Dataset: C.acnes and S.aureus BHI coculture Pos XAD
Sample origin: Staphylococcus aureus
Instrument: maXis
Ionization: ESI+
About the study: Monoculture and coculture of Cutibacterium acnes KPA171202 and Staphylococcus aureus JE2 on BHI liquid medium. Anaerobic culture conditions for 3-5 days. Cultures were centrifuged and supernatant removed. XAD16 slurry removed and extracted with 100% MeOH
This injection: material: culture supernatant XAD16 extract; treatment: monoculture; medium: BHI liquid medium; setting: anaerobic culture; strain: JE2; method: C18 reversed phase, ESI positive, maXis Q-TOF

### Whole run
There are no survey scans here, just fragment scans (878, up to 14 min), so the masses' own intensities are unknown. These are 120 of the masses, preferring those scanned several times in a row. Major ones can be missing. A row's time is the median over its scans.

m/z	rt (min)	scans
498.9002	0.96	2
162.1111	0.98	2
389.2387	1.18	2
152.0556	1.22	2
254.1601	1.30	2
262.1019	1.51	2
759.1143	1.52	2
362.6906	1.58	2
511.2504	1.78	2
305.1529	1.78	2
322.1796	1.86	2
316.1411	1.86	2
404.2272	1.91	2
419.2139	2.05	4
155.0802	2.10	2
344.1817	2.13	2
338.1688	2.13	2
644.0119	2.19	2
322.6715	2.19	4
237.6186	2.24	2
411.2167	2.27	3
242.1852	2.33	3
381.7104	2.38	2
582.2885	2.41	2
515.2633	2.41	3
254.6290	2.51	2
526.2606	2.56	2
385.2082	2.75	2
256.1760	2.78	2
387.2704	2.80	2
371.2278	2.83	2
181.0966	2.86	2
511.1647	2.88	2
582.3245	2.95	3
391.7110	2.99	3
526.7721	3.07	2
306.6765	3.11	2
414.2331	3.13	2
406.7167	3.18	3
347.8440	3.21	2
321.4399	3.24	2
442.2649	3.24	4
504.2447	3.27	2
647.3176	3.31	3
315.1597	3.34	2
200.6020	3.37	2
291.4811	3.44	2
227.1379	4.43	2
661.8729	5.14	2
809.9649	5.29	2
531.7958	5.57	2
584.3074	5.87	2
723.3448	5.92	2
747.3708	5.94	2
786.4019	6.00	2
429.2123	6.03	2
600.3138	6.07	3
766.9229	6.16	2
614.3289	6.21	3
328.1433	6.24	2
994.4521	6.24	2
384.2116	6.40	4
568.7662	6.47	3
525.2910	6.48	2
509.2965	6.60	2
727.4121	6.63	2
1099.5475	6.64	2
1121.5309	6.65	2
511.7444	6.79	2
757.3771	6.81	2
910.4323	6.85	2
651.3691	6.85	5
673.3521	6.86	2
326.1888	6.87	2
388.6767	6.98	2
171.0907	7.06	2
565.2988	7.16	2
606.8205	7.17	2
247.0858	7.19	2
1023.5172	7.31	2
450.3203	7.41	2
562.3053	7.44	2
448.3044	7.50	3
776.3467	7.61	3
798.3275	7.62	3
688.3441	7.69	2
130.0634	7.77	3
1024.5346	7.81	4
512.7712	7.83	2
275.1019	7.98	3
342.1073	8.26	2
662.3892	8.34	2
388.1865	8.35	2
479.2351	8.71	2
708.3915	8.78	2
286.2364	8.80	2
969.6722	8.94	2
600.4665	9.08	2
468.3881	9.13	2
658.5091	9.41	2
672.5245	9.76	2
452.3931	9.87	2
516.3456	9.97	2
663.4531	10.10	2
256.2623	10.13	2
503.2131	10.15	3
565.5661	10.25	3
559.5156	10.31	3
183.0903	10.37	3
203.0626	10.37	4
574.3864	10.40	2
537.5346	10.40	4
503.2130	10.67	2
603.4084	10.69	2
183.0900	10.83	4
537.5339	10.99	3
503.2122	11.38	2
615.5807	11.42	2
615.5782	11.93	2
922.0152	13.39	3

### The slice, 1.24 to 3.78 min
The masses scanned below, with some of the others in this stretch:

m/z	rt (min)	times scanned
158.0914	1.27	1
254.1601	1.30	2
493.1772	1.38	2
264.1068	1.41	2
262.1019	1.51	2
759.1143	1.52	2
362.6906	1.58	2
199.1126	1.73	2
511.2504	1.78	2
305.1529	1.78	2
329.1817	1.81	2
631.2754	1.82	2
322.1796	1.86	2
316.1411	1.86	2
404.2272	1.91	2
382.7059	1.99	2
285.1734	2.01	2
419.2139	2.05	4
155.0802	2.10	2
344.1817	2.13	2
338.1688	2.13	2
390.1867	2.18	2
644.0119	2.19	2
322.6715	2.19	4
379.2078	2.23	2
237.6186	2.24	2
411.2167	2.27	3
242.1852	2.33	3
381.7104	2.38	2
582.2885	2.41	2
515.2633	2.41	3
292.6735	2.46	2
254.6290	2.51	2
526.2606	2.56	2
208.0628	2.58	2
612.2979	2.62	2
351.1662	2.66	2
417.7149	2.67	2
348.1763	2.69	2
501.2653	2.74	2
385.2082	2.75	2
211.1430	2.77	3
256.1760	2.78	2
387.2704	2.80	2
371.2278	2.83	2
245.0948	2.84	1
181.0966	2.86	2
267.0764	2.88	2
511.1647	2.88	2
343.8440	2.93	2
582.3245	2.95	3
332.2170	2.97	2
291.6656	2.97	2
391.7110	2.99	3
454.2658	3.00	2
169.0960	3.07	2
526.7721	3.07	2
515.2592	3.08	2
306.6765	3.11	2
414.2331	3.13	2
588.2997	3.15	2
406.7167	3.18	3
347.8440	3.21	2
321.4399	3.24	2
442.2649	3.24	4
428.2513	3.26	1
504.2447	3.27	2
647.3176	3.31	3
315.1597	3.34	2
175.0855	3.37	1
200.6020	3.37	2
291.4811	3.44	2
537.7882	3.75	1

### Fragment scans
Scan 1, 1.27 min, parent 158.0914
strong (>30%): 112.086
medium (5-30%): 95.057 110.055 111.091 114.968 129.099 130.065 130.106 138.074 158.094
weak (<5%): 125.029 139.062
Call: Candidate ion formulas, none certain: C6H12N3O2+, score 0.18. Neutral losses: CH2O2 to 112.086. By mass alone: 112.086 C5H10N3+, 111.091 C6H11N2+.

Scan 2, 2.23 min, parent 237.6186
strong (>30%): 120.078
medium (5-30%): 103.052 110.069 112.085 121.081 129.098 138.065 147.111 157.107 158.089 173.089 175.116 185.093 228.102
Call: Unassigned.

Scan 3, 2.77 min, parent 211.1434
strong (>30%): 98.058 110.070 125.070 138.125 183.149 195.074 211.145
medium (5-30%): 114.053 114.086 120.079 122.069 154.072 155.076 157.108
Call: Neutral losses: C3H9NO2 to 120.079. By mass alone: 125.070 C6H9N2O+, 120.079 C8H10N+. Commonly read as 120.079 (phenylalanine immonium), though other structures fit.

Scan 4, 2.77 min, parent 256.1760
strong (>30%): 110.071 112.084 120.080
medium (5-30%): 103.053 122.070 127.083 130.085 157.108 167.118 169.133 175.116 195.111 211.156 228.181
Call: Neutral losses: CO to 228.181. By mass alone: 122.070 C6H8N3+, 120.080 C8H10N+. Commonly read as 120.080 (phenylalanine immonium), though other structures fit.

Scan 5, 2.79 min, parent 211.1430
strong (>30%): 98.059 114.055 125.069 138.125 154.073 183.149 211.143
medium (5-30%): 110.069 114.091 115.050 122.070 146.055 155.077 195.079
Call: The ion is C11H19N2O2+. A better scan would help confirm this.

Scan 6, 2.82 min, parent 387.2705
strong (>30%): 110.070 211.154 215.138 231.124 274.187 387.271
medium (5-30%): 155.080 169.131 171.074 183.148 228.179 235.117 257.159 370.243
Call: Neutral losses: NH3 to 370.243. By mass alone: 155.080 C7H11N2O2+, 110.070 C5H8N3+. Commonly read as 110.070 (histidine immonium), though other structures fit.

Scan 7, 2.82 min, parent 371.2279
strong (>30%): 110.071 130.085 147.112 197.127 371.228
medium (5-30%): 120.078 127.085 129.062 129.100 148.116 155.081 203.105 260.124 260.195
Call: Likely formula C17H30N4O5 ([M+H]+, ion C17H31N4O5+).
Possible structures for C17H30N4O5 [M+H]+ (probability):
Pyroglutamylisoleucyllysine, CCC(C)C(NC(=O)C1CCC(=O)N1)C(=O)NC(CCCCN)C(=O)O 11%
PyroGlu-Leu-Lys, CC(C)CC(NC(=O)C1CCC(=O)N1)C(=O)NC(CCCCN)C(=O)O 11%
other 78%
Assigned peaks:
110.071 C5H8N3+
127.085 C6H11N2O+
130.085 C6H12NO2+
147.112 C6H15N2O2+
197.127 C10H17N2O2+
203.105 C13H15O2+
260.195 C12H26N3O3+
371.228 C17H31N4O5+ (precursor)

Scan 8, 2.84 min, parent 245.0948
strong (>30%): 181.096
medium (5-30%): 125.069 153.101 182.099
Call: [M+H]+ of C10H16N2O3S; a weak lead is Cyclo(L-Pro-OMet), C[S+]([O-])CCC1NC(=O)C2CCCN2C1=O or something close to it. Class: Carboxylic acids and derivatives.
Assigned peaks:
153.101 C8H13N2O+
181.096 C9H13N2O2+

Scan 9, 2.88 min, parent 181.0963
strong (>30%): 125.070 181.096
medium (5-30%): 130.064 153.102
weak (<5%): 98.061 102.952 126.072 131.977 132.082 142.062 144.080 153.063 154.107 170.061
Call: The ion is C9H13N2O2+. A better scan would help confirm this.
Assigned peaks:
125.070 C6H9N2O+
153.102 C8H13N2O+
181.096 C9H13N2O2+ (precursor)

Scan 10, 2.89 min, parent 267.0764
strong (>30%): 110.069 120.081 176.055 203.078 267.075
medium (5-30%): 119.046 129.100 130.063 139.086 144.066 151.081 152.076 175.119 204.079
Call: Appears at about the same time as scan 8, and the two masses fit one molecule, C10H16N2O3S, as [M+H]+ there and [M+Na]+ here. That would make the ion C10H16N2NaO3S+.
Assigned peaks:
119.046 C6H8NaO+
120.081 C8H10N+
139.086 C7H11N2O+
144.066 C7H9N2Na+•
175.119 C9H16N2Na+
176.055 C7H9N2NaO2+•
203.078 C9H12N2NaO2+
267.075 C10H16N2NaO3S+ (precursor)

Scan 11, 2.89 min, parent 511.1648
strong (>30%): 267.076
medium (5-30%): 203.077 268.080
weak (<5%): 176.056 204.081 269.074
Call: Appears at about the same time as scan 8, and the two masses fit one molecule, C10H16N2O3S, as [M+H]+ there and [2M+Na]+ here. The ion is then C20H32N4NaO6S2+.
Assigned peaks:
203.077 C9H12N2NaO2+

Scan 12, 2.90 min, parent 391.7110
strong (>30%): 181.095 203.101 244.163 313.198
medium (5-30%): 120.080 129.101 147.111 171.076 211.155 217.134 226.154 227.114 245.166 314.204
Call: By mass alone: 147.111 C6H15N2O2+, 129.101 C6H13N2O+, 120.080 C8H10N+. Commonly read as 120.080 (phenylalanine immonium), though other structures fit.

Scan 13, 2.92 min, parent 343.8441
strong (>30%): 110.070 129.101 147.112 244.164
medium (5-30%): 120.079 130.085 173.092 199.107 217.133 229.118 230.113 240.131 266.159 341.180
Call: By mass alone: 130.085 C6H12NO2+, 110.070 C5H8N3+. Commonly read as 110.070 (histidine immonium), though other structures fit.

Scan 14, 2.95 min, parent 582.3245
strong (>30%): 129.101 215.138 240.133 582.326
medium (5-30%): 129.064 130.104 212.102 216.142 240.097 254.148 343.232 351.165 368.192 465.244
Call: Candidate ion formulas, none certain: C29H45N5NaO6+, score 0.24. By mass alone: 129.064 C5H9N2O2+.

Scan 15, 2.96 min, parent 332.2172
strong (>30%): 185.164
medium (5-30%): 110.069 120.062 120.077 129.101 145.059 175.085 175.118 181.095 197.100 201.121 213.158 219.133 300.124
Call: Tentative composition C15H30N3O5+.
Assigned peaks:
129.101 C6H13N2O+
145.059 C5H9N2O3+
175.085 C10H11N2O+
181.095 C9H13N2O2+
185.164 C10H21N2O+
201.121 C9H17N2O3+
213.158 C11H21N2O2+
219.133 C9H19N2O4+

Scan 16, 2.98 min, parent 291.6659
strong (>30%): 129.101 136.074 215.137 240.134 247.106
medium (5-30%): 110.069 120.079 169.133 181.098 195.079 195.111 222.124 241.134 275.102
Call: No annotation.

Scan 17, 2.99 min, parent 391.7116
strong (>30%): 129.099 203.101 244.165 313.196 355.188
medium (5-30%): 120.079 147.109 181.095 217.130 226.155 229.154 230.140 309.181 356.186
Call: No annotation.

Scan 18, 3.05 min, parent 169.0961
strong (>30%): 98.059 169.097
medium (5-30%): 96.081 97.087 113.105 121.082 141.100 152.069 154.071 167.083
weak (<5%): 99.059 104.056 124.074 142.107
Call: Likely formula C8H12N2O2 ([M+H]+, ion C8H13N2O2+). A better scan would help confirm this.
Possible structures for C8H12N2O2 [M+H]+ (probability):
Cyclo(-Ala-Pro), CC1N=C(O)C2CCCN2C1=O 47%
3-methyl-6-propan-2-ylidenepiperazine-2,5-dione, CC(C)=C1NC(=O)C(C)NC1=O 8%
CC1C(=O)NC(=O)C2CCCN12 3%
other 42%
Assigned peaks:
96.081 C6H10N+
98.059 C5H8NO+
124.074 C7H10NO+
152.069 C8H10NO2+
169.097 C8H13N2O2+ (precursor)

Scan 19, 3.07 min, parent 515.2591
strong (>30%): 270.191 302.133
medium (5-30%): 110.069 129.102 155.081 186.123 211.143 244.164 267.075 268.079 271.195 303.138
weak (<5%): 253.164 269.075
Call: By mass alone: 155.081 C7H11N2O2+, 129.102 C6H13N2O+.

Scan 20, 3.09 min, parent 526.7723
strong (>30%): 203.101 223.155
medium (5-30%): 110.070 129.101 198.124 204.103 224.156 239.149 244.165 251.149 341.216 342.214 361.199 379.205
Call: No confident match or formula.

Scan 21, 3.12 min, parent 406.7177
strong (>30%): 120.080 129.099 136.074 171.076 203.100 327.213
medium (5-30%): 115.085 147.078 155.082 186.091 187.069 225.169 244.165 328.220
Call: By mass alone: 171.076 C7H11N2O3+, 136.074 C8H10NO+, 120.080 C8H10N+, 115.085 C5H11N2O+. Commonly read as 136.074 (tyrosine immonium), 120.080 (phenylalanine immonium), though other structures fit.

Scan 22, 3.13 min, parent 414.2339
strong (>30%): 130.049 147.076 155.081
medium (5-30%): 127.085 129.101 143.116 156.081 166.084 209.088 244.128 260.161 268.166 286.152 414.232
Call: [M+H]+ of C18H31N5O6; a weak lead is CC(C)CC(NC(=O)CNC(=O)C1CCCN1)C(=O)NC(CCC(N)=O)C(=O)O or something close to it.
Possible structures for C18H31N5O6 [M+H]+ (probability):
CC(C)CC(NC(=O)CNC(=O)C1CCCN1)C(=O)NC(CCC(N)=O)C(=O)O 19%
CCC(C)C(NC(=O)CNC(=O)C1CCCN1)C(=O)NC(CCC(N)=O)C(=O)O (in silico) 5%
other 76%
Assigned peaks:
127.085 C6H11N2O+
129.101 C6H13N2O+
130.049 C5H8NO3+
147.076 C5H11N2O3+
155.081 C7H11N2O2+
156.081 C11H10N+
166.084 C7H10N4O+•
286.152 C16H20N3O2+
414.232 C18H32N5O6+ (precursor)

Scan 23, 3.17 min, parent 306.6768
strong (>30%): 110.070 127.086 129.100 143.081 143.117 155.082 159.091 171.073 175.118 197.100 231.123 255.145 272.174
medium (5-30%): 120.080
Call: No confident match or formula.

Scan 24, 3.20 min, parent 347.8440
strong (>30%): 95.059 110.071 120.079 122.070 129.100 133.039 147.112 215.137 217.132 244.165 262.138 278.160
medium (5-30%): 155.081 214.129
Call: By mass alone: 147.112 C6H15N2O2+, 110.071 C5H8N3+. Commonly read as 110.071 (histidine immonium), though other structures fit.

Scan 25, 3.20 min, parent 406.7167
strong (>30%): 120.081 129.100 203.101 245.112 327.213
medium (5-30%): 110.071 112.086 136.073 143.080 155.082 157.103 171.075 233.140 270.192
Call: By mass alone: 171.075 C7H11N2O3+, 112.086 C5H10N3+.

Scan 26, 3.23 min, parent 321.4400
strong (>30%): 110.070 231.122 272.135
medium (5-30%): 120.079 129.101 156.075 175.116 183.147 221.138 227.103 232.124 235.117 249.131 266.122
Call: By mass alone: 110.070 C5H8N3+. Commonly read as 110.070 (histidine immonium), though other structures fit.

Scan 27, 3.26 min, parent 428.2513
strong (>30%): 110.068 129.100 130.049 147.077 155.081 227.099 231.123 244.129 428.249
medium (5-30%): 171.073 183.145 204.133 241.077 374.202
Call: By mass alone: 130.049 C5H8NO3+.

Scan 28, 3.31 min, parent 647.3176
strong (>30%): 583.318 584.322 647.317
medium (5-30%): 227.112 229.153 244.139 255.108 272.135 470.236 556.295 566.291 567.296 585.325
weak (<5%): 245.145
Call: Tentative composition C26H47N8O9S+.

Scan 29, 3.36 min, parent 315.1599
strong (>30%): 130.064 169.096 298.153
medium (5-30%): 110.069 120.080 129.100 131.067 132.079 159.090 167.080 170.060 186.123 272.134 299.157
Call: By mass alone: 159.090 C10H11N2+, 130.064 C9H8N+, 120.080 C8H10N+. Commonly read as 130.064 (indole methylene), though other structures fit.

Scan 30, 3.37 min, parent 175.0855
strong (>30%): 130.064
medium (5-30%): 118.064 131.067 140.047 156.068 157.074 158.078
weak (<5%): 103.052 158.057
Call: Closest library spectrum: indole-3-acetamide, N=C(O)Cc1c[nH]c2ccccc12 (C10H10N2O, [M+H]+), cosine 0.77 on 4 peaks; too weak to name it. Candidate ion formulas, none certain: C10H11N2O+, score 0.91. The first would be C10H10N2O as [M+H]+. Under C10H11N2O+: assigned product ions: 130.064 C9H8N+, 118.064 C8H8N+. Neutral losses: H2O to 157.074, CH3NO to 130.064.

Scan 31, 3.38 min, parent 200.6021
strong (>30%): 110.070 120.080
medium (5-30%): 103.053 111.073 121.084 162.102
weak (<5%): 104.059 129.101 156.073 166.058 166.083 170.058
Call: No confident match or formula.

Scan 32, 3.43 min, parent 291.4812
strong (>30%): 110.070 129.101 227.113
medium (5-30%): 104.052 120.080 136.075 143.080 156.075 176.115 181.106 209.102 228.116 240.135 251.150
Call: Not annotated.

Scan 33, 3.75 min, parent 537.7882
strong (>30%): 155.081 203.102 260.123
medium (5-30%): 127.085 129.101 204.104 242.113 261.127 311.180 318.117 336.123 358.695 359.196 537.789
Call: By mass alone: 155.081 C7H11N2O2+, 129.101 C6H13N2O+.

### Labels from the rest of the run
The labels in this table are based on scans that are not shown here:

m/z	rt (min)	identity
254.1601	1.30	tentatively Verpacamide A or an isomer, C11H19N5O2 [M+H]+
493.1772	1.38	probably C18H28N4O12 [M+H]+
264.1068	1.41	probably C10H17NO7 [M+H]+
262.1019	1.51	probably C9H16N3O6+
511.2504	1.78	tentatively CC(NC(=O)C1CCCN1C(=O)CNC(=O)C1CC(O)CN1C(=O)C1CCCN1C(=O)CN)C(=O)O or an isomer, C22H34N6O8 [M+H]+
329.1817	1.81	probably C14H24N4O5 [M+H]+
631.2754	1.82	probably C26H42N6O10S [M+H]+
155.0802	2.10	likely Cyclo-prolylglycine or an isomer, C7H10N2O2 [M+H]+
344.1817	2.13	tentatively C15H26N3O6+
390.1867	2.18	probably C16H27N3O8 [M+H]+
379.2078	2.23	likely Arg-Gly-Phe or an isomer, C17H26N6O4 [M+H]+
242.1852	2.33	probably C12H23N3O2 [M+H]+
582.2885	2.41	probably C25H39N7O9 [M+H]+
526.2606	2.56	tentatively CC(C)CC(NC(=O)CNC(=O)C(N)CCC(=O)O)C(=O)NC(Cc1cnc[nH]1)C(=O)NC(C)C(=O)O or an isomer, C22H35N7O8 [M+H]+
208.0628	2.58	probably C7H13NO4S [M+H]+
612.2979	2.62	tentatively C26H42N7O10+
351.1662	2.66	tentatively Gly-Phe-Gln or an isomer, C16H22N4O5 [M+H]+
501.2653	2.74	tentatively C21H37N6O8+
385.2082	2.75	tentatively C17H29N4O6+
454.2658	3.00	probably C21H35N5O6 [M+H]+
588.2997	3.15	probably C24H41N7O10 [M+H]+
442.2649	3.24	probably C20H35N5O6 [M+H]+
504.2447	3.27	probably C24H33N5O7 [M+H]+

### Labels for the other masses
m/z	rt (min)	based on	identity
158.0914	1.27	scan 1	unlabelled
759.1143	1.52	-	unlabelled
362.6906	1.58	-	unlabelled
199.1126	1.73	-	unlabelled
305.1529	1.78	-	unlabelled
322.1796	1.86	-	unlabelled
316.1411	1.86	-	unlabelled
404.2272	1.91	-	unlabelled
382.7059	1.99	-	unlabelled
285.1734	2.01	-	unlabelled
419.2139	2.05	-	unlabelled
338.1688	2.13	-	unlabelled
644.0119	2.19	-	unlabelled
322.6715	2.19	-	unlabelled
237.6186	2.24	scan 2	unlabelled
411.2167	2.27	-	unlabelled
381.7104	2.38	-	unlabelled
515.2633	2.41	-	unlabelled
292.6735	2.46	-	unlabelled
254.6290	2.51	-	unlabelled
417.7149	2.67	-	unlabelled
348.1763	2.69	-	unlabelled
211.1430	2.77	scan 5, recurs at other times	probably C11H19N2O2+ (perhaps background, or a peak's tail)
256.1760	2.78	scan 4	unlabelled
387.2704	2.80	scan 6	unlabelled
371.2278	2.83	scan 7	probably C17H30N4O5 [M+H]+
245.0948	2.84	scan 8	tentatively Cyclo(L-Pro-OMet) or an isomer, C10H16N2O3S [M+H]+
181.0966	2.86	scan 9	probably C9H13N2O2+
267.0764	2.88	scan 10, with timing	probably [M+Na]+ of the molecule that gives 245.0948 (tentatively Cyclo(L-Pro-OMet) or an isomer)
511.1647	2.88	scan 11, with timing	probably [2M+Na]+ of the molecule that gives 245.0948 (tentatively Cyclo(L-Pro-OMet) or an isomer)
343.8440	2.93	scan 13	unlabelled
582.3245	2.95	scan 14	unlabelled
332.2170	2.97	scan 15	tentatively C15H30N3O5+
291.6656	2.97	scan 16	unlabelled
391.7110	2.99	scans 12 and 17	unlabelled
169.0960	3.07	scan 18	probably C8H12N2O2 [M+H]+
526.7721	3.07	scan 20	unlabelled
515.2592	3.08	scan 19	unlabelled
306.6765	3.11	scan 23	unlabelled
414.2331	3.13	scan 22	tentatively CC(C)CC(NC(=O)CNC(=O)C1CCCN1)C(=O)NC(CCC(N)=O)C(=O)O or an isomer, C18H31N5O6 [M+H]+
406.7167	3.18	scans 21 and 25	unlabelled
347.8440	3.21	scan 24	unlabelled
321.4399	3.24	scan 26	unlabelled
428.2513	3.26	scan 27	unlabelled
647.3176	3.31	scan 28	tentatively C26H47N8O9S+
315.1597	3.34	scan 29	unlabelled
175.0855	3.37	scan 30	unlabelled
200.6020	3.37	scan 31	unlabelled
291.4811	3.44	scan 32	unlabelled
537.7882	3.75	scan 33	unlabelled

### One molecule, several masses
- At 2.84 min, 3 masses probably come from one molecule, tentatively Cyclo(L-Pro-OMet) or an isomer (C10H16N2O3S): 245.0948 [M+H]+, 267.0764 [M+Na]+ and 511.1647 [2M+Na]+.